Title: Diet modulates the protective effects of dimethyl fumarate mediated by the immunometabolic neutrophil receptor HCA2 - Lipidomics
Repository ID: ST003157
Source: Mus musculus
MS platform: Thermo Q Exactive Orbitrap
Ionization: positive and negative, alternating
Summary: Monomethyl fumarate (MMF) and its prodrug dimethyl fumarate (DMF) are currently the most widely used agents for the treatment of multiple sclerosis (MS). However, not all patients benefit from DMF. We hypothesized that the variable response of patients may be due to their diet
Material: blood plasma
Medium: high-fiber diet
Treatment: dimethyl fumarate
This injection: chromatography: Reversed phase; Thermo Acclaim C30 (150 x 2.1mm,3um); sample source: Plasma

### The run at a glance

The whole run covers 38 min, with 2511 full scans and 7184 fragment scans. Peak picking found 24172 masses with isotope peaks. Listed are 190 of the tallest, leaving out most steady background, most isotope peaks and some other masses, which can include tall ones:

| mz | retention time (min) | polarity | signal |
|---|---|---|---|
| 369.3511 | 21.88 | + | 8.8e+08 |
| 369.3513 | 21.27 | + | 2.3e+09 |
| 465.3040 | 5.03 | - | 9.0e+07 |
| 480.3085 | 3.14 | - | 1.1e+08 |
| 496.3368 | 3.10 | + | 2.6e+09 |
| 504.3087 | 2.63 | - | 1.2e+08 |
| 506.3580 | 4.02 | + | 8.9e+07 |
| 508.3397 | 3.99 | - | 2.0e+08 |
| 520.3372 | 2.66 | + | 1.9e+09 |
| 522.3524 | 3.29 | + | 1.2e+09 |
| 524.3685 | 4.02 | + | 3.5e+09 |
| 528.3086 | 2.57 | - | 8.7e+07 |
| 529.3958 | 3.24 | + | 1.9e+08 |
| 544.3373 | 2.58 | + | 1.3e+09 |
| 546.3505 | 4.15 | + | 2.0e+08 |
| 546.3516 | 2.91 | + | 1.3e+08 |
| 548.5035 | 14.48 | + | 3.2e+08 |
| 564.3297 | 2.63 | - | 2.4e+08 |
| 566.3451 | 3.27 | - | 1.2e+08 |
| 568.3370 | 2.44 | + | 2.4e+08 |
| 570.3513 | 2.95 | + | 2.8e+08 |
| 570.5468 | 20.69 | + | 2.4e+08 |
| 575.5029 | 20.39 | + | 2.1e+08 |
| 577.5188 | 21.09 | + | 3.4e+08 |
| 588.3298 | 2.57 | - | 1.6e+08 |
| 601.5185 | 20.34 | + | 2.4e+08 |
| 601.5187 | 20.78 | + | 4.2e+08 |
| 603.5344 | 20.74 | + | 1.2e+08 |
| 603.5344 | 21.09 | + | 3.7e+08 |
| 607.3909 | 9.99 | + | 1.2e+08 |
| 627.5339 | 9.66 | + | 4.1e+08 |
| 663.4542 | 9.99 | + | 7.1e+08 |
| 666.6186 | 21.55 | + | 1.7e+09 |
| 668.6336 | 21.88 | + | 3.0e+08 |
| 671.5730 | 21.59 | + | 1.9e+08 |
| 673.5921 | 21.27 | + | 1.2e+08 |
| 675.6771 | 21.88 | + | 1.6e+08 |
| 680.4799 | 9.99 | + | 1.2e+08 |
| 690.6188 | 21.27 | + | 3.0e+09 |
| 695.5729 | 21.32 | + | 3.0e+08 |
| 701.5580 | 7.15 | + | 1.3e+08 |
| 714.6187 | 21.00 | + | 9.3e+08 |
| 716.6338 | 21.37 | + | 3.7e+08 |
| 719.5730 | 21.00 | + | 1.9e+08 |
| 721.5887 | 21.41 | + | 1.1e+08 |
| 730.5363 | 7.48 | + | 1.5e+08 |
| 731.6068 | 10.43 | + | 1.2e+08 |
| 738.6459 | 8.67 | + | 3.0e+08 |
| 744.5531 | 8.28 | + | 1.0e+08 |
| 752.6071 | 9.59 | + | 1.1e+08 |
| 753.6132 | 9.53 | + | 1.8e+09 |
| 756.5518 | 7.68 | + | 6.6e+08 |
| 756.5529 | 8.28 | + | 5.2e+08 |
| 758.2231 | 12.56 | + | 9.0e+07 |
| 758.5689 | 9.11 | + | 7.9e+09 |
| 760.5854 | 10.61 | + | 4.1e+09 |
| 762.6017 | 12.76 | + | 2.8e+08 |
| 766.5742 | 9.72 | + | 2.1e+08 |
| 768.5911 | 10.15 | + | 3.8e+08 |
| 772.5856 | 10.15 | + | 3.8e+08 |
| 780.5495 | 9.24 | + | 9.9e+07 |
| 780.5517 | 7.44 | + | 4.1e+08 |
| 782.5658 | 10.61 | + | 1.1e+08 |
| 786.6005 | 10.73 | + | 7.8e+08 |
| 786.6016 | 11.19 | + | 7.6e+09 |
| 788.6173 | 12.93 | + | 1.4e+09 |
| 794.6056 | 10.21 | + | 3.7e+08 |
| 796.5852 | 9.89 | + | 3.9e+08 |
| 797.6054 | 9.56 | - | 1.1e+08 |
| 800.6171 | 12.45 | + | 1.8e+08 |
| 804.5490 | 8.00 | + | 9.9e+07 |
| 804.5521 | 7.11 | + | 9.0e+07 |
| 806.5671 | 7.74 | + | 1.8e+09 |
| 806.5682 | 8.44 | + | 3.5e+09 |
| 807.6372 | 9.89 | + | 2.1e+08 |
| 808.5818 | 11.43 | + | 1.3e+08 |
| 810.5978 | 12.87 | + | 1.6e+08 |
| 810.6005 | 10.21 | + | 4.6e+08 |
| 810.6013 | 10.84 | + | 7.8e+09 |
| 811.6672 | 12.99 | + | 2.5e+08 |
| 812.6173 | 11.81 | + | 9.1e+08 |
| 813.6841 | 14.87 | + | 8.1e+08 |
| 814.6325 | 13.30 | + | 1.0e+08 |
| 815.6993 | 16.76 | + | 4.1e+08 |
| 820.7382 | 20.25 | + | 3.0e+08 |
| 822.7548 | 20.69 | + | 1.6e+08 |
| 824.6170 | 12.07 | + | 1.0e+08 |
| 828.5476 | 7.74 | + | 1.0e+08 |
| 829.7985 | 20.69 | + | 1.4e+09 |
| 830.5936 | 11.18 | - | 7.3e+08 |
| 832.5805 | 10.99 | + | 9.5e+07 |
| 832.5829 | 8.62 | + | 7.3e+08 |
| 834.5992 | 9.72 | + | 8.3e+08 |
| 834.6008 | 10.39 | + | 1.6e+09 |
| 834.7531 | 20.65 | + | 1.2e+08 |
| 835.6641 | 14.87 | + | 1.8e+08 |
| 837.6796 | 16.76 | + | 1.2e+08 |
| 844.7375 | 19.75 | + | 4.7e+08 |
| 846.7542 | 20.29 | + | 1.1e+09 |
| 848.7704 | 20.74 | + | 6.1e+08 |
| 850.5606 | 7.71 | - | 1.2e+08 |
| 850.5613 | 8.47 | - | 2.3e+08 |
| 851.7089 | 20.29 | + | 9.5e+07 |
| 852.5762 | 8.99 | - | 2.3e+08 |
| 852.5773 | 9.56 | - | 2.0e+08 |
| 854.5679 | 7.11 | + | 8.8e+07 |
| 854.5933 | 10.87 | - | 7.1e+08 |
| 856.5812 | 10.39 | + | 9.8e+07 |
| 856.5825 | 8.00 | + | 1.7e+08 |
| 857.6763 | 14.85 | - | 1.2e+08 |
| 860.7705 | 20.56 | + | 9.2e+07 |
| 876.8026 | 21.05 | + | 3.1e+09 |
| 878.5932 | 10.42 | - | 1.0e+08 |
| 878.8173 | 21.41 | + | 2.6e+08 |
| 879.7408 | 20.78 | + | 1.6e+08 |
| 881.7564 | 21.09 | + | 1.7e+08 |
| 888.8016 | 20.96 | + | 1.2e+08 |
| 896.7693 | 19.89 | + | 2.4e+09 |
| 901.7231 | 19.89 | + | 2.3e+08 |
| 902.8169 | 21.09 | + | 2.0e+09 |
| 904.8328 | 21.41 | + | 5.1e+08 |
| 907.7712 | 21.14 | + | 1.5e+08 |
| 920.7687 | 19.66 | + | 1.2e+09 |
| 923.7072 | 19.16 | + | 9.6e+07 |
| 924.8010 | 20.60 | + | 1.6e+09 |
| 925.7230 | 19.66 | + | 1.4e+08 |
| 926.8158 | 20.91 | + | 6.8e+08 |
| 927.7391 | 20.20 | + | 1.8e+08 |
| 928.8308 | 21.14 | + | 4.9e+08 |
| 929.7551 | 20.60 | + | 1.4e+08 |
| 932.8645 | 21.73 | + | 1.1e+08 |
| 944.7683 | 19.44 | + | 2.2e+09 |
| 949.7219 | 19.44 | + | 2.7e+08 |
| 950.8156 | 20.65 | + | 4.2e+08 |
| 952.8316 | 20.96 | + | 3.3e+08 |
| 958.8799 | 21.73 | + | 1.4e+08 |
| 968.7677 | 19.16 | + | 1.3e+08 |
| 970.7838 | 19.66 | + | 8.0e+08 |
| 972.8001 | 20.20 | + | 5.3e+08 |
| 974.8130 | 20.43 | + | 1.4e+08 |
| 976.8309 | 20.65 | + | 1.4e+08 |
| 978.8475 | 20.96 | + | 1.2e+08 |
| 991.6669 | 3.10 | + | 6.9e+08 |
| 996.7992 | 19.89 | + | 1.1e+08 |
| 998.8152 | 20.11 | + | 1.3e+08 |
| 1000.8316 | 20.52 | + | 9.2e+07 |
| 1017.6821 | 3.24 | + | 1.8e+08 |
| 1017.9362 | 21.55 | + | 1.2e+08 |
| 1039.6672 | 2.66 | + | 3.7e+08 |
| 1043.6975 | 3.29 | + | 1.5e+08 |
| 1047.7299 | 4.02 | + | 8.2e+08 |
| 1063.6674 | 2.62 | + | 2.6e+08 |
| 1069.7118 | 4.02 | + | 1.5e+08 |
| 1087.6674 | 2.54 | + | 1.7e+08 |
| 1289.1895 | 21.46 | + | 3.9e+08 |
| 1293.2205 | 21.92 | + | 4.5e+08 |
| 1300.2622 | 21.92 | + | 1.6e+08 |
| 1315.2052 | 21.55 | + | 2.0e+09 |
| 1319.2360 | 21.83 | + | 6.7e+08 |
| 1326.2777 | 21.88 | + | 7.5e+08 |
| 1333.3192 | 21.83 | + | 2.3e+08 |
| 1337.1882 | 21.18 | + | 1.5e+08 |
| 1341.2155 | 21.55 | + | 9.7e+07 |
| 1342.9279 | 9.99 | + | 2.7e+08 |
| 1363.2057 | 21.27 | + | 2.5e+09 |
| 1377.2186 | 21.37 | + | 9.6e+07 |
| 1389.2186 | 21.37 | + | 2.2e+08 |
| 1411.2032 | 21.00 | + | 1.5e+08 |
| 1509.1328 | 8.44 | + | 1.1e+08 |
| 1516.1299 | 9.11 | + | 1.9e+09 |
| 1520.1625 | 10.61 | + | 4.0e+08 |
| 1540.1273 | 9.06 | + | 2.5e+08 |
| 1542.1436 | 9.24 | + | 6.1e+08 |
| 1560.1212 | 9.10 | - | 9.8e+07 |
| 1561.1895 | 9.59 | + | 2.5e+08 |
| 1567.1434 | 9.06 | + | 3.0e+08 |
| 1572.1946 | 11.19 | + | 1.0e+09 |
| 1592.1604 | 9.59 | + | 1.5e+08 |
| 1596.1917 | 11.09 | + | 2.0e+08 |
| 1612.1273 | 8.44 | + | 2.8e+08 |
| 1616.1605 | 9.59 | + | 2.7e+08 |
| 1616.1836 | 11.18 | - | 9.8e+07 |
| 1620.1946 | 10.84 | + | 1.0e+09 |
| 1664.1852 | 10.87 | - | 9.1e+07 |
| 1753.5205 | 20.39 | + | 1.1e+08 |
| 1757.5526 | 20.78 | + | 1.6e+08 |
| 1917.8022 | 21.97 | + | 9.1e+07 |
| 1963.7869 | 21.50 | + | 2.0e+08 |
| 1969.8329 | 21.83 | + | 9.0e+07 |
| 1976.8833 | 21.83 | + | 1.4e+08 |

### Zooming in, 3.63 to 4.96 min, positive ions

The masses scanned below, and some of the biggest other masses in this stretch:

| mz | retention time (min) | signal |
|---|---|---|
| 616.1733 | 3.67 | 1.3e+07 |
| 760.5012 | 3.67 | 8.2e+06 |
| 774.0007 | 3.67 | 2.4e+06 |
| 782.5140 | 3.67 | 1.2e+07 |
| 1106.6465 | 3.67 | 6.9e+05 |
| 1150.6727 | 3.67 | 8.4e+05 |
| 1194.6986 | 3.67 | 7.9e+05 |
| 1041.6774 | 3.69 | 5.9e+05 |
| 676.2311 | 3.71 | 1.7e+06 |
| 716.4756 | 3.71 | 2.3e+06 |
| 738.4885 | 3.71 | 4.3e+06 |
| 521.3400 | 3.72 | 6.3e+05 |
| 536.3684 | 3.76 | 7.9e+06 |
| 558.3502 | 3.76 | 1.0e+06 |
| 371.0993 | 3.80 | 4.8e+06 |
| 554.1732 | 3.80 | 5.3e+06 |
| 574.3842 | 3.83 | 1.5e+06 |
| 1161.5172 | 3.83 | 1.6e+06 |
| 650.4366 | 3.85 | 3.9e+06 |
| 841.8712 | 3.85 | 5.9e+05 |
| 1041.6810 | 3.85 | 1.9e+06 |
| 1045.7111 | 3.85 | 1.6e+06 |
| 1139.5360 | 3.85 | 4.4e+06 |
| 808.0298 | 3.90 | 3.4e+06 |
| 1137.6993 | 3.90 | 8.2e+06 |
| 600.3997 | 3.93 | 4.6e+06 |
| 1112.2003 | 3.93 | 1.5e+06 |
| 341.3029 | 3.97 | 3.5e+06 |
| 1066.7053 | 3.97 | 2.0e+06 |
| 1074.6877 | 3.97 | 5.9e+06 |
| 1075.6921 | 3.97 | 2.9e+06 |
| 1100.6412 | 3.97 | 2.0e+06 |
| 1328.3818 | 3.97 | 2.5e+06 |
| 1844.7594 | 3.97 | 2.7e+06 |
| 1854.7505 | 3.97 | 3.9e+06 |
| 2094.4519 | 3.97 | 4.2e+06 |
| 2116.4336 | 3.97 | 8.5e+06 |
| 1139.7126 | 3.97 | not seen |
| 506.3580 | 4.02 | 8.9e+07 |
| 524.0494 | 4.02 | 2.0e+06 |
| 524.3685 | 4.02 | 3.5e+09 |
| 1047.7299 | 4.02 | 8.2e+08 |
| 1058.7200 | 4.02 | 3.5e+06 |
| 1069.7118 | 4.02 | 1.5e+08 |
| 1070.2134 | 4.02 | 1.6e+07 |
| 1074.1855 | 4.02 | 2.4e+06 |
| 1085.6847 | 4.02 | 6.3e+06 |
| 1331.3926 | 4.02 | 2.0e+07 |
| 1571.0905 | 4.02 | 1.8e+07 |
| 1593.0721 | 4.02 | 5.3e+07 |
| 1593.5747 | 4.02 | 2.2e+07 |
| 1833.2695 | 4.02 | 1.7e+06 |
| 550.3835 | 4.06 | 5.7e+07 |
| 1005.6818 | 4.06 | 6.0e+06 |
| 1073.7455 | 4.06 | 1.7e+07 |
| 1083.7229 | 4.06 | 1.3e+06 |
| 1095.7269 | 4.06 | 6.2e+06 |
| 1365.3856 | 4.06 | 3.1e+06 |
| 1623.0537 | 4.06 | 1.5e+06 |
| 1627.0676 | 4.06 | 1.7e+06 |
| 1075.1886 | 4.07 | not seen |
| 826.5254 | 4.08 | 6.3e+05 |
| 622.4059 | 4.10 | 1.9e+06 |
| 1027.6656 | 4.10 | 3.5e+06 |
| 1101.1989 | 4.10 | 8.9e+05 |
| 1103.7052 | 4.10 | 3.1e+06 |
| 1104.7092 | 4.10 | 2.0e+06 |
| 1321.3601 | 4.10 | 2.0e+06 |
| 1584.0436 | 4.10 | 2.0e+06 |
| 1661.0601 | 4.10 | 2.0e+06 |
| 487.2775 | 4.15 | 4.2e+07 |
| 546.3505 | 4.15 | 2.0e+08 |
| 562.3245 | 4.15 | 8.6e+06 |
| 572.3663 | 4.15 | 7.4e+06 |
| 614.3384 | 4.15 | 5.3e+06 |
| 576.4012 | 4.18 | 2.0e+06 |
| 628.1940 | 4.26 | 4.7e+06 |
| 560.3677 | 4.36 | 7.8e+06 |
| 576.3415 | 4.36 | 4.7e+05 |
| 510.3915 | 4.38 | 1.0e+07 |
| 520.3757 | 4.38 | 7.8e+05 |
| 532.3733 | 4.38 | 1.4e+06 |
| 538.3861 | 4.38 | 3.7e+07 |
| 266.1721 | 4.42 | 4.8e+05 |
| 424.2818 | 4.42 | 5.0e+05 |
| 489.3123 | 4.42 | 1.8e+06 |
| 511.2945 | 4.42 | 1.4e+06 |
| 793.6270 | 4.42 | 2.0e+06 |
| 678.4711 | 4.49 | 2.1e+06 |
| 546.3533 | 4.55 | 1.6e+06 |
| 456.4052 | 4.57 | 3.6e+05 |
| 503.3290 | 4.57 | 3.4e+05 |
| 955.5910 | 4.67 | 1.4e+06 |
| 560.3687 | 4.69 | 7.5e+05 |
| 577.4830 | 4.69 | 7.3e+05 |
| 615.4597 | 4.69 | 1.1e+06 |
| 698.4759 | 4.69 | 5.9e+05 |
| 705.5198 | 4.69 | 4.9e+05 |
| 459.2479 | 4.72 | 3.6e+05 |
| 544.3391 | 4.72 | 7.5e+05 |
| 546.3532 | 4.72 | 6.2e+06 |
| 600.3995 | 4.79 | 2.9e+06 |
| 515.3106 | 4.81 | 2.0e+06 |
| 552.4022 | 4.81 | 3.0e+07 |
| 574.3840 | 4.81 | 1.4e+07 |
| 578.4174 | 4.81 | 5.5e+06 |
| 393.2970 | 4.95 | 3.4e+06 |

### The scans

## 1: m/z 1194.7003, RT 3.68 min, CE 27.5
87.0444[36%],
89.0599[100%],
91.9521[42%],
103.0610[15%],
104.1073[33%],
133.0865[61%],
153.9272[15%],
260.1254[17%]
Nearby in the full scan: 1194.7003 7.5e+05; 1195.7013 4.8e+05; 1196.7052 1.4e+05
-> Low-mass fragments fit 104.1073 C5H14NO+, 89.0599 C4H9O2+, 87.0444 C4H7O2+. Commonly read as 104.1073 (choline), 89.0599 (polyethylene glycol unit), though other structures fit.

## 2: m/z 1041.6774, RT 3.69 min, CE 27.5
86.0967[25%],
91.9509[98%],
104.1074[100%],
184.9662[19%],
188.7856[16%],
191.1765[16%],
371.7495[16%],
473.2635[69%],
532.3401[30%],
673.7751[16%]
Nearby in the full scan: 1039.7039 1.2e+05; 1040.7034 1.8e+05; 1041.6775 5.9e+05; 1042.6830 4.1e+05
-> Low-mass fragments fit 104.1074 C5H14NO+, 86.0967 C5H12N+. Commonly read as 104.1074 (choline), 86.0967 (leucine or isoleucine immonium), though other structures fit.

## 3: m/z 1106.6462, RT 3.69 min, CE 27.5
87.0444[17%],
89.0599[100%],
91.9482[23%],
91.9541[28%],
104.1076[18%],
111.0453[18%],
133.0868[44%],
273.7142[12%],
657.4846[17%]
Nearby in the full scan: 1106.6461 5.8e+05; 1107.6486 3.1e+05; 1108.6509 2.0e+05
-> Low-mass fragments fit 111.0453 C6H7O2+, 104.1076 C5H14NO+, 89.0599 C4H9O2+, 87.0444 C4H7O2+. Commonly read as 104.1076 (choline), 89.0599 (polyethylene glycol unit), though other structures fit.

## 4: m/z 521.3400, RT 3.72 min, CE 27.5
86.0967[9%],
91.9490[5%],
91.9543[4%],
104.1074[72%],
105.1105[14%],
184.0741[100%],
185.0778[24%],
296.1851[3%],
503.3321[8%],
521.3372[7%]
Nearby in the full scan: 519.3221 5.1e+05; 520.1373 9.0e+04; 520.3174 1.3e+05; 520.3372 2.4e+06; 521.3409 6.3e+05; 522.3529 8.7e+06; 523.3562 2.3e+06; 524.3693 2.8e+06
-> Low-mass fragments fit 104.1074 C5H14NO+, 86.0967 C5H12N+. Commonly read as 104.1074 (choline), though other structures fit.

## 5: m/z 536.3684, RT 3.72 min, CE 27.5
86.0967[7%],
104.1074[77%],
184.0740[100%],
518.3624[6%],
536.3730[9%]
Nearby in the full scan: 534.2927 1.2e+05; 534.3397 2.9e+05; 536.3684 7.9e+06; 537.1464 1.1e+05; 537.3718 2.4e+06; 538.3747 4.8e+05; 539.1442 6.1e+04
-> lysophosphatidylcholine; LPC 19:1; C27H54NO7P; [M+H]+.
Peak formulas, by exact mass: 536.3730 = C27H55NO7P+ precursor; 518.3624 = C27H53NO6P+; 184.0740 = C5H15NO4P+; 104.1074 = C5H14NO+; 86.0967 = C5H12N+

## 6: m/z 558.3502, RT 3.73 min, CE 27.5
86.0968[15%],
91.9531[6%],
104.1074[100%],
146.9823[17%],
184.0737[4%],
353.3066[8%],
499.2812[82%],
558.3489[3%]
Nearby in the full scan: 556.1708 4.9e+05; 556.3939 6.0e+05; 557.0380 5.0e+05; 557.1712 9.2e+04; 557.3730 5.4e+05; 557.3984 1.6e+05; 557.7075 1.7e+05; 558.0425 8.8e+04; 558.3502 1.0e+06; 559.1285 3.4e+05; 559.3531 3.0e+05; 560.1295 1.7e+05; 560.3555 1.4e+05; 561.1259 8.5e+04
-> Elutes with scan 5, and the two masses fit one molecule, C27H54NO7P, as [M+H]+ there and [M+Na]+ here. A weak lead: LPC 19:1, C27H54NO7P, [M+Na]+. (p = 0.50).
Peak formulas, by exact mass: 558.3489 = C27H54NNaO7P+ precursor; 499.2812 = C24H45NaO7P+; 353.3066 = C22H41O3+; 146.9823 = C2H5NaO4P+; 104.1074 = C5H14NO+; 86.0968 = C5H12N+

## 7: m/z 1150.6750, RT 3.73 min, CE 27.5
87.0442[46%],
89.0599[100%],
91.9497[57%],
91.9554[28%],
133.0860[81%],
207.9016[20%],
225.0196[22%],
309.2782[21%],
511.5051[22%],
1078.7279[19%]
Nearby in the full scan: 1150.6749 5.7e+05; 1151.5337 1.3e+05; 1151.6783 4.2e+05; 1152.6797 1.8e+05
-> Low-mass fragments fit 89.0599 C4H9O2+, 87.0442 C4H7O2+. Commonly read as 89.0599 (polyethylene glycol unit), though other structures fit.

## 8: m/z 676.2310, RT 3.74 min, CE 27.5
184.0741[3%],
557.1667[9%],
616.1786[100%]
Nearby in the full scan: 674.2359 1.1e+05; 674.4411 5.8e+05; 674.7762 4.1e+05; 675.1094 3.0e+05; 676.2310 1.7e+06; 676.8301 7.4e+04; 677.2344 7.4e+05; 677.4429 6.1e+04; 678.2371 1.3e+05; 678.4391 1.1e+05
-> Ranked ion formulas (unconfirmed): C36H39NO10P+ 0.24.

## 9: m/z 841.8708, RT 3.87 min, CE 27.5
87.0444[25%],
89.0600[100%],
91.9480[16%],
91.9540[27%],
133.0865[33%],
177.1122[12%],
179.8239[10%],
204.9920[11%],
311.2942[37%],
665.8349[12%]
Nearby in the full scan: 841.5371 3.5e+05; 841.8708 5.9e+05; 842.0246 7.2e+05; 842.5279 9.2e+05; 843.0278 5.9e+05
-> Low-mass fragments fit 89.0600 C4H9O2+, 87.0444 C4H7O2+. Commonly read as 89.0600 (polyethylene glycol unit), though other structures fit. The spectrum may be mixed.

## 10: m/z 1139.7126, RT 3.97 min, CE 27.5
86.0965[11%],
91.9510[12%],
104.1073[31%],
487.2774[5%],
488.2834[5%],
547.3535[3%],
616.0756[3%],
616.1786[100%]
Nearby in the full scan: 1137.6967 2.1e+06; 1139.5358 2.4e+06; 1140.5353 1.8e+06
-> Low-mass fragments fit 104.1073 C5H14NO+, 86.0965 C5H12N+. Commonly read as 104.1073 (choline), though other structures fit.

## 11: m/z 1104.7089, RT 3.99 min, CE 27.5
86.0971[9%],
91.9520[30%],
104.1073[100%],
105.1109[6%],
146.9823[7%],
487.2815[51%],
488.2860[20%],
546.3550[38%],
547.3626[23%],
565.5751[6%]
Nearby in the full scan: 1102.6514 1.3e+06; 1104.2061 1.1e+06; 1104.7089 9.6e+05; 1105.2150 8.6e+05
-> Low-mass fragments fit 104.1073 C5H14NO+, 86.0971 C5H12N+. Commonly read as 104.1073 (choline), though other structures fit.

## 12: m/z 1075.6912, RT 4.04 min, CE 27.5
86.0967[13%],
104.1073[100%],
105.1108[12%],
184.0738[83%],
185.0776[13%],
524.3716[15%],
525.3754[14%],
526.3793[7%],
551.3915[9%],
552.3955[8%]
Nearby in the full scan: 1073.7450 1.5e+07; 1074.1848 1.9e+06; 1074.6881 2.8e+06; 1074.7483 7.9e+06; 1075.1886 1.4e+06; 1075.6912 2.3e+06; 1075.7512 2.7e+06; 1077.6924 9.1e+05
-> Low-mass fragments fit 104.1073 C5H14NO+, 86.0967 C5H12N+. Commonly read as 104.1073 (choline), though other structures fit. The spectrum may be mixed.

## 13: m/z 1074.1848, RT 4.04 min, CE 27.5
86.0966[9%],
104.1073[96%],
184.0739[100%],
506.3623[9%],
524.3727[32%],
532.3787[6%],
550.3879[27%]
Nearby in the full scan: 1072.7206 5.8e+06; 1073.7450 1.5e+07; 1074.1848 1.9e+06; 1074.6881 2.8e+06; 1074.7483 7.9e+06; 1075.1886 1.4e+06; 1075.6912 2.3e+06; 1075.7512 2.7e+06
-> Low-mass fragments fit 104.1073 C5H14NO+, 86.0966 C5H12N+. Commonly read as 104.1073 (choline), though other structures fit. The spectrum may be mixed.

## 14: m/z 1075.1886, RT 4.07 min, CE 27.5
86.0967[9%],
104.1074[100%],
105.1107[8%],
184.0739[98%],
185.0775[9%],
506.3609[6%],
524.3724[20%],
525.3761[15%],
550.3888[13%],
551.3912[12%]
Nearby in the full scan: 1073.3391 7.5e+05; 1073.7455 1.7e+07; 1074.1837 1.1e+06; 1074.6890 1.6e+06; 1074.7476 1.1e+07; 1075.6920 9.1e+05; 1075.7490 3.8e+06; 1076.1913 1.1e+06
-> Low-mass fragments fit 104.1074 C5H14NO+, 86.0967 C5H12N+. Commonly read as 104.1074 (choline), though other structures fit.

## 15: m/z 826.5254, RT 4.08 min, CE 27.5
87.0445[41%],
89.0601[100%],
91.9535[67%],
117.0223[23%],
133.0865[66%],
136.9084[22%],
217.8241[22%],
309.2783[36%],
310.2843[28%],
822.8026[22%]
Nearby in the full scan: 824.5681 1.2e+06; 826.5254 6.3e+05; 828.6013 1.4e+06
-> Low-mass fragments fit 89.0601 C4H9O2+, 87.0445 C4H7O2+. Commonly read as 89.0601 (polyethylene glycol unit), though other structures fit.

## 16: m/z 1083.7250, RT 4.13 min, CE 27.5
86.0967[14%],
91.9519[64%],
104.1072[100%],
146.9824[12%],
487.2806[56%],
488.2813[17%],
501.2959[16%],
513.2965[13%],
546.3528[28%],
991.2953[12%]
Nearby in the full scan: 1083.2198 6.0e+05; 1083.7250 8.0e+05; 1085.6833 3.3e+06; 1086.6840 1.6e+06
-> Low-mass fragments fit 104.1072 C5H14NO+, 86.0967 C5H12N+. Commonly read as 104.1072 (choline), though other structures fit.

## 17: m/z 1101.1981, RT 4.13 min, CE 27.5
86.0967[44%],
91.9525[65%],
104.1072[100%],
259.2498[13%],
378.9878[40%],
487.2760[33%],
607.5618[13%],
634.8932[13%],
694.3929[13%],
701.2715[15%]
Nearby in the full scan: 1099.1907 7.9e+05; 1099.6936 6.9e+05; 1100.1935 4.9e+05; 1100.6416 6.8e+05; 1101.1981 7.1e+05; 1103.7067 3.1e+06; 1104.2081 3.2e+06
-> Low-mass fragments fit 104.1072 C5H14NO+, 86.0967 C5H12N+. Commonly read as 104.1072 (choline), 86.0967 (leucine or isoleucine immonium), though other structures fit.

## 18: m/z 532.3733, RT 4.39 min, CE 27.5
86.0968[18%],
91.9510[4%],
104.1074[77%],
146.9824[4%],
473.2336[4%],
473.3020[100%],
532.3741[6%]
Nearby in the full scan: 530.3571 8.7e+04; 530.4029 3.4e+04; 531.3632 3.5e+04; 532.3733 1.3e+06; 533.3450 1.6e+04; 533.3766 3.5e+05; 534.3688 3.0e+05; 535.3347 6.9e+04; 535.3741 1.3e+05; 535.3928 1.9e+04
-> Probably LPC O-18:0, C26H56NO6P, as [M+Na]+. (p = 0.84).
Peak formulas, by exact mass: 532.3741 = C26H56NNaO6P+ precursor; 473.3020 = C23H47NaO6P+; 104.1074 = C5H14NO+; 86.0968 = C5H12N+

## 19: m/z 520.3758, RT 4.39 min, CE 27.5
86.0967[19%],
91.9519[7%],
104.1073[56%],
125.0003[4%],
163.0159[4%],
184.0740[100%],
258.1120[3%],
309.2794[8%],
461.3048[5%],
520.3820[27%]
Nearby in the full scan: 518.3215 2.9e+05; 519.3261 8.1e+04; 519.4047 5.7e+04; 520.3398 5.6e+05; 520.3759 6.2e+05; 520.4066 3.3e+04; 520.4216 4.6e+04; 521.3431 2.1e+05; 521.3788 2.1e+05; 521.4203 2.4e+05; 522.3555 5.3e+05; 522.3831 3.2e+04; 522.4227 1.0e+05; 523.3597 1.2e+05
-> Likely formula C27H54NO6P ([M+H]+, ion C27H55NO6P+). (p = 0.73) Likely class: Glycerophospholipids. The spectrum may be mixed.
Peak formulas, by exact mass: 520.3820 = C27H55NO6P+ precursor; 461.3048 = C24H46O6P+; 309.2794 = C20H37O2+; 184.0740 = C5H15NO4P+; 125.0003 = C2H6O4P+; 104.1073 = C5H14NO+; 86.0967 = C5H12N+

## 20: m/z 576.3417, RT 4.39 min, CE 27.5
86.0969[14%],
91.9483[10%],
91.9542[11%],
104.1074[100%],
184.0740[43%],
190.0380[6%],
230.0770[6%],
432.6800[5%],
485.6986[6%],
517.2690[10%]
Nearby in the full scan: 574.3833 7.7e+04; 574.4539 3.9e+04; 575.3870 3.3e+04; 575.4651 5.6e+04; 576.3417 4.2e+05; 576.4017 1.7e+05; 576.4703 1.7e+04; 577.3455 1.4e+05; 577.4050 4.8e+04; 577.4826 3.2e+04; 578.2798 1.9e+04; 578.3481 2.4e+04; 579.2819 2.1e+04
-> Likely formula C27H56NO7P ([M+K]+, ion C27H56KNO7P+). This ion alone may not settle the call. (p = 0.81).
Peak formulas, by exact mass: 517.2690 = C24H47KO7P+; 104.1074 = C5H14NO+; 86.0969 = C5H12N+

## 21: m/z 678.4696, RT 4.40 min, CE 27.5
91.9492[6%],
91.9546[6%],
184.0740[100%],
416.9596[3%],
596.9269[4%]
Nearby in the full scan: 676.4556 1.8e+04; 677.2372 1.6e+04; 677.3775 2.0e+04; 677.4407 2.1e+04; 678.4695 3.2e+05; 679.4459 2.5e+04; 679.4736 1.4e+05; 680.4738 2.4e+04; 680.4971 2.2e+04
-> Ion formula C35H69NO9P+; adduct and structure open. A better scan would help confirm this. (p = 0.95).
Peak formulas, by exact mass: 184.0740 = C5H15NO4P+

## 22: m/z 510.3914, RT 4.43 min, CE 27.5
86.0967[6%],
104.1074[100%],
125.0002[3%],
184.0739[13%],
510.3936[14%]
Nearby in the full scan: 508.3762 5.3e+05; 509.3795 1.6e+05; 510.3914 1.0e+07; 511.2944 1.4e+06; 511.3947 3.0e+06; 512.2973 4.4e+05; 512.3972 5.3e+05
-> Comes out with scan 18, and the two masses fit one molecule, C26H56NO6P, as [M+Na]+ there and [M+H]+ here. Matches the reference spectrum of LPC O-18:0: C26H56NO6P, ion [M+H]+.
Peak formulas, by exact mass: 510.3936 = C26H57NO6P+ precursor; 184.0739 = C5H15NO4P+; 125.0002 = C2H6O4P+; 104.1074 = C5H14NO+; 86.0967 = C5H12N+

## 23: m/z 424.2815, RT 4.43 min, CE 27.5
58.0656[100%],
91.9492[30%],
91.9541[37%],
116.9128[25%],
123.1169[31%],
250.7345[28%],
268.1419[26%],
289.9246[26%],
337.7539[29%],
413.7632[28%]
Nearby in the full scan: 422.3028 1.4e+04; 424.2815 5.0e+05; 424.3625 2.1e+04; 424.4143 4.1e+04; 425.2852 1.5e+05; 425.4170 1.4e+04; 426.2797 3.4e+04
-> Low-mass fragments fit 123.1169 C9H15+, 58.0656 C3H8N+.

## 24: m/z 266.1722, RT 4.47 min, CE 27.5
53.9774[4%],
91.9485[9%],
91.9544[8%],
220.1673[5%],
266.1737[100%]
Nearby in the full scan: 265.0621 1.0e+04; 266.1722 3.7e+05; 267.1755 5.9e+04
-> Best ion formula, uncertain: C13H25NNaO3+. A better scan would help confirm this.

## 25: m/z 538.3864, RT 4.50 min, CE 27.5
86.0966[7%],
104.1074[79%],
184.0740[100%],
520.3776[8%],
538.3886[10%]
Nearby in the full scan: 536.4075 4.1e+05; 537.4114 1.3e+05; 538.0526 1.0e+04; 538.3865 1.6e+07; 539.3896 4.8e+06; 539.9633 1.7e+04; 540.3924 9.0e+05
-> Elutes with scan 20, and together they fit one molecule, C27H56NO7P, as [M+K]+ there and [M+H]+ here. Lipid: LPC 19:0 (C27H56NO7P, [M+H]+).
Peak formulas, by exact mass: 538.3886 = C27H57NO7P+ precursor; 520.3776 = C27H55NO6P+; 184.0740 = C5H15NO4P+; 104.1074 = C5H14NO+; 86.0966 = C5H12N+

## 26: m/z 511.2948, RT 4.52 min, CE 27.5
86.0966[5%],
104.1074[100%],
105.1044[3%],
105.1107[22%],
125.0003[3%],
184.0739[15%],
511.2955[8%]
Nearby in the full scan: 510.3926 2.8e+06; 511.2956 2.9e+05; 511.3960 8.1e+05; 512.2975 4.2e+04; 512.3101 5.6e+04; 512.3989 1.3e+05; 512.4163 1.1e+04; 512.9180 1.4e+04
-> Ion formula C29H45NaO4P+; adduct and structure open. This ion alone may not settle the call. Much of the strong signal is not assigned to this ion. The spectrum may be mixed.

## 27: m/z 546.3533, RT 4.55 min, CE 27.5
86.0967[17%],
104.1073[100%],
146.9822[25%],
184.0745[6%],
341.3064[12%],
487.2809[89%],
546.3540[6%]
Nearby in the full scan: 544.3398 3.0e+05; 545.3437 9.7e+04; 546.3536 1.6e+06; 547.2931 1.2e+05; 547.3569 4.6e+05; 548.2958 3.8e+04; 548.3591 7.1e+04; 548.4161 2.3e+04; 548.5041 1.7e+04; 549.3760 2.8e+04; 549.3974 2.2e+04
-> Likely formula C26H54NO7P ([M+Na]+, ion C26H54NNaO7P+). (p = 0.96). Likely class: Glycerophospholipids.
Peak formulas, by exact mass: 546.3540 = C26H54NNaO7P+ precursor; 487.2809 = C23H45NaO7P+; 341.3064 = C21H41O3+; 146.9822 = C2H5NaO4P+; 104.1073 = C5H14NO+; 86.0967 = C5H12N+

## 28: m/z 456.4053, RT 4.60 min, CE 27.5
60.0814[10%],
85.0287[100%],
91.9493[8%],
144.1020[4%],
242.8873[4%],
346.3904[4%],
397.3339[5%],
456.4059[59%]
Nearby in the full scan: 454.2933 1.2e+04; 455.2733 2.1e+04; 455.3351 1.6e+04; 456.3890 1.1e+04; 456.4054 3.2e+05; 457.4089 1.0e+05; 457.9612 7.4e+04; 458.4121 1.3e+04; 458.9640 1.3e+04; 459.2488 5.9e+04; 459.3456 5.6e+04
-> Lipid: CAR 20:0 (C27H53NO4, [M+H]+). The spectrum gives chain length, not branching or attachment site.
Peak formulas, by exact mass: 456.4059 = C27H54NO4+ precursor; 397.3339 = C24H45O4+; 85.0287 = C4H5O2+; 60.0814 = C3H10N+

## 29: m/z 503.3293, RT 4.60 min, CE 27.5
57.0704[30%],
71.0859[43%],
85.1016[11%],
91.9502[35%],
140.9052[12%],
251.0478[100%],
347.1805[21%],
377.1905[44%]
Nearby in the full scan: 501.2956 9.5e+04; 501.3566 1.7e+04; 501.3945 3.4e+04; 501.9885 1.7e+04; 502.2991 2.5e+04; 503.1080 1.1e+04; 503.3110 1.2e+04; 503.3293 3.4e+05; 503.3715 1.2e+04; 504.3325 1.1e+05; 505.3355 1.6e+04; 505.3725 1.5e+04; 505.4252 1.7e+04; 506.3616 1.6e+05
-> Likely formula C30H47O4P ([M+H]+, ion C30H48O4P+). (p = 0.74). Likely class: Organic phosphoric acids and derivatives.
Chance of each structure for C30H47O4P [M+H]+: bis(4-nonylphenyl) hydrogen phosphate, CCCCCCCCCc1ccc(OP(=O)(O)Oc2ccc(CCCCCCCCC)cc2)cc1 0.23; CC(C)CCCCCCc1ccc(OP(=O)(O)Oc2ccc(CCCCCCC(C)C)cc2)cc1 (in silico) 0.05; not listed 0.72
Peak formulas, by exact mass: 377.1905 = C21H30O4P+; 347.1805 = C20H28O3P+; 251.0478 = C12H12O4P+; 85.1016 = C6H13+; 71.0859 = C5H11+; 57.0704 = C4H9+

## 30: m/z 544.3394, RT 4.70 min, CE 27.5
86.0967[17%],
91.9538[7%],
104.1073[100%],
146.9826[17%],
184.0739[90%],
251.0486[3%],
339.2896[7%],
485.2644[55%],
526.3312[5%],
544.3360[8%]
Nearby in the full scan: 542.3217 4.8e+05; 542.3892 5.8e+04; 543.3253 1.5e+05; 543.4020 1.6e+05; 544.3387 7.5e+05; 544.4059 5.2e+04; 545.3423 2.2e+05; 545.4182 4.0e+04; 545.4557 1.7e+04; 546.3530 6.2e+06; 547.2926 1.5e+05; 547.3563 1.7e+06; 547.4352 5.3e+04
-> Likely formula C26H52NO7P ([M+Na]+, ion C26H52NNaO7P+). (p = 0.78). Likely class: Glycerophospholipids.
Peak formulas, by exact mass: 544.3360 = C26H52NNaO7P+ precursor; 526.3312 = C26H50NNaO6P+; 485.2644 = C23H43NaO7P+; 146.9826 = C2H5NaO4P+; 104.1073 = C5H14NO+; 86.0967 = C5H12N+

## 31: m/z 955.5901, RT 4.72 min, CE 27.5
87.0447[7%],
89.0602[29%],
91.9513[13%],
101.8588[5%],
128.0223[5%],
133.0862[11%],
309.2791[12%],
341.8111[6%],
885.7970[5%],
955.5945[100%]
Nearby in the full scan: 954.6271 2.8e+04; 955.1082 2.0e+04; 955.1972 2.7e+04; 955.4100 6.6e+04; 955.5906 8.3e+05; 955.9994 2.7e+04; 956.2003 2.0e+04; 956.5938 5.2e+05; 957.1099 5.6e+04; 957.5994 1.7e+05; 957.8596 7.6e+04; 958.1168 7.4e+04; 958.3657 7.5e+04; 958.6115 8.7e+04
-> Low-mass fragments fit 89.0602 C4H9O2+, 87.0447 C4H7O2+. Commonly read as 89.0602 (polyethylene glycol unit), though other structures fit.

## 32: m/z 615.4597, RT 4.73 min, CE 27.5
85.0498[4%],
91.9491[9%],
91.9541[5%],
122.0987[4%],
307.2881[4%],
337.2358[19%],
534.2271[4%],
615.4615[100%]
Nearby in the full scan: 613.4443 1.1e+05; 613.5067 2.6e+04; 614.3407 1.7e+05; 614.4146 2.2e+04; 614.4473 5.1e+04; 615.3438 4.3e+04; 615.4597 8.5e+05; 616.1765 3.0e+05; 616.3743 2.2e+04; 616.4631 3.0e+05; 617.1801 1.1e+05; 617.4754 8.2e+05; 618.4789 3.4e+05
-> Best ion formula, uncertain: C36H64NaO6+. A better scan would help confirm this.

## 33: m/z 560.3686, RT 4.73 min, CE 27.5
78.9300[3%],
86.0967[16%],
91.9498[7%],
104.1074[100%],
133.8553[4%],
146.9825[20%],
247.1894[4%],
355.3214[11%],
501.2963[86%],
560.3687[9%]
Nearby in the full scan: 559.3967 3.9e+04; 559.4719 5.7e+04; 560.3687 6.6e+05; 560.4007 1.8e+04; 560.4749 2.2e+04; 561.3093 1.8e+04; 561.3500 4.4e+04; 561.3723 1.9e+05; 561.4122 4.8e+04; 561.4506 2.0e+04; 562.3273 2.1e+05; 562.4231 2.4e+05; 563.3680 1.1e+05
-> Probably LPC 19:0, C27H56NO7P, as [M+Na]+. (p = 0.88).
Peak formulas, by exact mass: 560.3687 = C27H56NNaO7P+ precursor; 501.2963 = C24H47NaO7P+; 355.3214 = C22H43O3+; 247.1894 = C13H27O4+; 146.9825 = C2H5NaO4P+; 104.1074 = C5H14NO+; 86.0967 = C5H12N+

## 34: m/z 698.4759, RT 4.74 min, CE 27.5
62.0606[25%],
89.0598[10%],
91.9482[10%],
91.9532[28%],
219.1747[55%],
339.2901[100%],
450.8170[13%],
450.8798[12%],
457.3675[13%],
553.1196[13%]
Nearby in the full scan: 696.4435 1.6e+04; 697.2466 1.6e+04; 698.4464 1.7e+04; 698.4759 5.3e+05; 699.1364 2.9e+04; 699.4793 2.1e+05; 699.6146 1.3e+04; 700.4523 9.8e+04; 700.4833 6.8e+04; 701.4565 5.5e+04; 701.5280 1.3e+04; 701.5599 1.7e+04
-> Low-mass fragments fit 89.0598 C4H9O2+, 62.0606 C2H8NO+. Ranked ion formulas (unconfirmed): C38H69NO8P+ 0.48.

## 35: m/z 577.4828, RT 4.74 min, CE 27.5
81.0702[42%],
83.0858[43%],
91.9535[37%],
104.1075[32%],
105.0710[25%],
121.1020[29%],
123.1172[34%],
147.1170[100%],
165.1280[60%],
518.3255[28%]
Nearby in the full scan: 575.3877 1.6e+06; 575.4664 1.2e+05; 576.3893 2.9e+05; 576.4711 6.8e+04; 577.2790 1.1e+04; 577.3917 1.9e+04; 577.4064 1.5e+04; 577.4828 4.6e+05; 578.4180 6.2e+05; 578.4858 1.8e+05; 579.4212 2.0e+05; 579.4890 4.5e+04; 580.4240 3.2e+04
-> Low-mass fragments fit 147.1170 C11H15+, 123.1172 C9H15+, 121.1020 C9H13+, 105.0710 C8H9+, 104.1075 C5H14NO+, 83.0858 C6H11+, 81.0702 C6H9+. Commonly read as 104.1075 (choline), though other structures fit.

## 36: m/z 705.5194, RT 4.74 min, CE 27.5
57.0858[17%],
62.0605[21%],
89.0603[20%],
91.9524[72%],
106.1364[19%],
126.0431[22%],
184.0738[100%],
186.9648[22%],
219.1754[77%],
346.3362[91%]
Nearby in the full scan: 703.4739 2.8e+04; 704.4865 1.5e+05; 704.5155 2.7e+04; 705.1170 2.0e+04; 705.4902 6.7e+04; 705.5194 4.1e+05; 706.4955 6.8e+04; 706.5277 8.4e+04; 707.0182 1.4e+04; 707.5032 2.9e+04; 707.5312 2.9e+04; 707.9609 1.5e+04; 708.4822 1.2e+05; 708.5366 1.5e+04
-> Low-mass fragments fit 89.0603 C4H9O2+, 62.0605 C2H8NO+. Commonly read as 89.0603 (polyethylene glycol unit), though other structures fit.

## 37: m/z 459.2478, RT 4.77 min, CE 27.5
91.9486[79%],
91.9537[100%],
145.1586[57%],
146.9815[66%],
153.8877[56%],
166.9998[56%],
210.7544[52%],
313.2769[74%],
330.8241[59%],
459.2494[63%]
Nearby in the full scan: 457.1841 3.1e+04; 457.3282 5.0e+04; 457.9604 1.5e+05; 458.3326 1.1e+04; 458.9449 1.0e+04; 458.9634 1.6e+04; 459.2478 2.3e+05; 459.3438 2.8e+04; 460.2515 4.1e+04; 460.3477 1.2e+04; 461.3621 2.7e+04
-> Best ion formula, uncertain: C21H41NaO7P+. Much of the strong signal is not assigned to this ion.

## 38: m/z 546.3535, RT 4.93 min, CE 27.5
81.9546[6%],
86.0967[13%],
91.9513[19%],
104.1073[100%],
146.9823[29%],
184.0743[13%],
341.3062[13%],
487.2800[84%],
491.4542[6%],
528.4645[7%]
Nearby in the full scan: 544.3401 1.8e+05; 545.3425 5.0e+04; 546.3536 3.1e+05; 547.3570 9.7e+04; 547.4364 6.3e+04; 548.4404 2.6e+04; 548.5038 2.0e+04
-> Likely formula C26H54NO7P ([M+Na]+, ion C26H54NNaO7P+). (p = 0.95). Likely class: Glycerophospholipids.
Peak formulas, by exact mass: 487.2800 = C23H45NaO7P+; 341.3062 = C21H41O3+; 146.9823 = C2H5NaO4P+; 104.1073 = C5H14NO+; 86.0967 = C5H12N+

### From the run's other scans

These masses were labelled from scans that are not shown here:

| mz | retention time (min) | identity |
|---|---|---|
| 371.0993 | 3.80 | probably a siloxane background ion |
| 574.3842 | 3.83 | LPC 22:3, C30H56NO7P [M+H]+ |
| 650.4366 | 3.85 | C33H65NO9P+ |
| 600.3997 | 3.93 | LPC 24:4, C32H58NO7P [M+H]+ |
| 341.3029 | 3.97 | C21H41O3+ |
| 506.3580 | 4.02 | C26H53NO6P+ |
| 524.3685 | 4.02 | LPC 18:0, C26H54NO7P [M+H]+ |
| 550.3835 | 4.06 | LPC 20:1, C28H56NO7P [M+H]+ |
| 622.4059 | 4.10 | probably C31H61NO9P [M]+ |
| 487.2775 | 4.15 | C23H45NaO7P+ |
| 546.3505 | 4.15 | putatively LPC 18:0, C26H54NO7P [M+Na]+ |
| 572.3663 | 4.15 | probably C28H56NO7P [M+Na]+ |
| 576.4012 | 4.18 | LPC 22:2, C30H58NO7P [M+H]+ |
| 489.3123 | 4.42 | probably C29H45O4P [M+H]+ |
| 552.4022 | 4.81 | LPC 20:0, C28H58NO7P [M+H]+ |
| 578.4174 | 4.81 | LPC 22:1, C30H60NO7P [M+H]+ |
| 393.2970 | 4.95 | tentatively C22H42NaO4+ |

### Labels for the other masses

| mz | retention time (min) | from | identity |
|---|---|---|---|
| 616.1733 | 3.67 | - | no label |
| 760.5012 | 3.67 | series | likely an ethoxylated polymer, in a series 44.026 Da apart in neutral mass |
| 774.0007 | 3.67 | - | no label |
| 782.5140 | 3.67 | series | likely an ethoxylated polymer, in a series 44.026 Da apart in neutral mass |
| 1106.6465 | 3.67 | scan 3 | no label |
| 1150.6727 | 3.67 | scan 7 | no label |
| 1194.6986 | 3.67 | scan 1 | no label |
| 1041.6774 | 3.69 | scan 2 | no label |
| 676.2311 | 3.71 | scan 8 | no label |
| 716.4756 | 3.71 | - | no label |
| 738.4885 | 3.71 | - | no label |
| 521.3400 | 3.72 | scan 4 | no label |
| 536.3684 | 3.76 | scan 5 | LPC 19:1, C27H54NO7P [M+H]+ |
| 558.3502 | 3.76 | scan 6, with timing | probably [M+Na]+ of the molecule that gives 536.3684 (LPC 19:1) |
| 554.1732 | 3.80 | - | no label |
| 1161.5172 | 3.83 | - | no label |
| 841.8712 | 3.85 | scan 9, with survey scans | probably an isotope peak of 841.5375 |
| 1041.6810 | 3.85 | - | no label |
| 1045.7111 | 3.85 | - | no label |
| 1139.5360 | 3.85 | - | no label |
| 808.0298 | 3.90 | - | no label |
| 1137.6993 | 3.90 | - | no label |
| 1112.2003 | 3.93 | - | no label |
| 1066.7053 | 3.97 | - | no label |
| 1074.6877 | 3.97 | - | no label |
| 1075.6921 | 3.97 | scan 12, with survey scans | probably an isotope peak of 1074.6877 |
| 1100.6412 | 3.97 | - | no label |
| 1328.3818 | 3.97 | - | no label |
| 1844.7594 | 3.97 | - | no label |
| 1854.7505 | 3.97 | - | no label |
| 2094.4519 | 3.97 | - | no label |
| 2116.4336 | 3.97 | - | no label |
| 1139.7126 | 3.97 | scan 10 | no label |
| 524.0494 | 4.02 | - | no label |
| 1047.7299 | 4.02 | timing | probably [2M+H]+ of the molecule that gives 524.3685 (LPC 18:0) |
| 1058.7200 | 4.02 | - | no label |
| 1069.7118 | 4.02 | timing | probably [2M+Na]+ of the molecule that gives 524.3685 (LPC 18:0) |
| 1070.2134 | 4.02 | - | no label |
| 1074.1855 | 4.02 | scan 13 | no label |
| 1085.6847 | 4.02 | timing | probably [2M+K]+ of the molecule that gives 524.3685 (LPC 18:0) |
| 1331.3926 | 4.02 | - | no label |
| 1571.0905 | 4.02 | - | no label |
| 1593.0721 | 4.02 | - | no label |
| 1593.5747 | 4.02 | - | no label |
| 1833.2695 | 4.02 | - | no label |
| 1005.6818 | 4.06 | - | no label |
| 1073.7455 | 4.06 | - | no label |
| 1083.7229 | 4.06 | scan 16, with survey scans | probably an isotope peak of 1083.2201 |
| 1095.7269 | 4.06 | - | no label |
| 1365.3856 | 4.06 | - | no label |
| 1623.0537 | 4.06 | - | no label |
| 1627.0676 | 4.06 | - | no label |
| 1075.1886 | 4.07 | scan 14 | no label |
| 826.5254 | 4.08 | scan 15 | no label |
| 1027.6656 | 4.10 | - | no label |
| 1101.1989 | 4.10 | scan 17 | no label |
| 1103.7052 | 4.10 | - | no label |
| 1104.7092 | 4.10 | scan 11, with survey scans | probably an isotope peak of 1103.7052 |
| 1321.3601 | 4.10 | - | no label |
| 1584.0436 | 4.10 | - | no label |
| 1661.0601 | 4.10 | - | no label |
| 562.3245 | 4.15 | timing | probably [M+K]+ of the molecule that gives 546.3505 (putatively LPC 18:0) |
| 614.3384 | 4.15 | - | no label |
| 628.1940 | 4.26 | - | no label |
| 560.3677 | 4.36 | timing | probably [M+Na]+ of the molecule that gives 538.3861 (LPC 19:0) |
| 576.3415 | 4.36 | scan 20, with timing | probably [M+K]+ of the molecule that gives 538.3861 (LPC 19:0) |
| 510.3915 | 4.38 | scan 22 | putatively LPC O-18:0, C26H56NO6P [M+H]+ |
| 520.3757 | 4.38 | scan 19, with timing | probably [M+H-H2O]+ of the molecule that gives 538.3861 (LPC 19:0) |
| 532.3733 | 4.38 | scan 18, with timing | probably [M+Na]+ of the molecule that gives 510.3915 (putatively LPC O-18:0) |
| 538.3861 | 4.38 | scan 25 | LPC 19:0, C27H56NO7P [M+H]+ |
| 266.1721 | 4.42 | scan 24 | tentatively C13H25NNaO3+ |
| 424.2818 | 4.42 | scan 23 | no label |
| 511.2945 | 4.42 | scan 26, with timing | probably [M+Na]+ of the molecule that gives 489.3123 (C29H45O4P) |
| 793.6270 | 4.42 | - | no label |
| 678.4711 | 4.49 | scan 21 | probably C35H69NO9P+ |
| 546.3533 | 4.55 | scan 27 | probably C26H54NO7P [M+Na]+ |
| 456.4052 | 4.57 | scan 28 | CAR 20:0, C27H53NO4 [M+H]+ |
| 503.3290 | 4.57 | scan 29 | probably C30H47O4P [M+H]+ |
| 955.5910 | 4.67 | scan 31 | no label |
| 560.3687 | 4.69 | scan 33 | likely LPC 19:0, C27H56NO7P [M+Na]+ |
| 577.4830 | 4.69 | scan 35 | no label |
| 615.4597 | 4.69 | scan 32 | tentatively C36H64NaO6+ |
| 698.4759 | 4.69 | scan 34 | no label |
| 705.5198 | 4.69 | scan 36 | no label |
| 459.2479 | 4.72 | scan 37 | tentatively C21H41NaO7P+ (the spectrum may be mixed) |
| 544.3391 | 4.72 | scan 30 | probably C26H52NO7P [M+Na]+ |
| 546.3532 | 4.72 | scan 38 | probably C26H54NO7P [M+Na]+ |
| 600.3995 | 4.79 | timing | probably [M+Na]+ of the molecule that gives 578.4174 (LPC 22:1) |
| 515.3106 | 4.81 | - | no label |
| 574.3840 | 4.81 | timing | probably [M+Na]+ of the molecule that gives 552.4022 (LPC 20:0) |

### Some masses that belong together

- At 3.76 min, 2 masses probably come from one molecule, LPC 19:1 (C27H54NO7P): 536.3684 [M+H]+ and 558.3502 [M+Na]+.
- At 4.02 min, 4 masses probably come from one molecule, LPC 18:0 (C26H54NO7P): 524.3685 [M+H]+, 1047.7299 [2M+H]+, 1069.7118 [2M+Na]+ and 1085.6847 [2M+K]+.
- At 4.15 min, 2 masses probably come from one molecule, putatively LPC 18:0 (C26H54NO7P): 546.3505 [M+Na]+ and 562.3245 [M+K]+.
- At 4.38 min, 4 masses probably come from one molecule, LPC 19:0 (C27H56NO7P): 538.3861 [M+H]+, 560.3677 [M+Na]+, 576.3415 [M+K]+ and 520.3757 [M+H-H2O]+.
- At 4.38 min, 2 masses probably come from one molecule, putatively LPC O-18:0 (C26H56NO6P): 510.3915 [M+H]+ and 532.3733 [M+Na]+.
- At 4.42 min, 2 masses probably come from one molecule, C29H45O4P: 489.3123 [M+H]+ and 511.2945 [M+Na]+.
- At 4.81 min, 2 masses probably come from one molecule, LPC 20:0 (C28H58NO7P): 552.4022 [M+H]+ and 574.3840 [M+Na]+.
- At 4.81 min, 2 masses probably come from one molecule, LPC 22:1 (C30H60NO7P): 578.4174 [M+H]+ and 600.3995 [M+Na]+.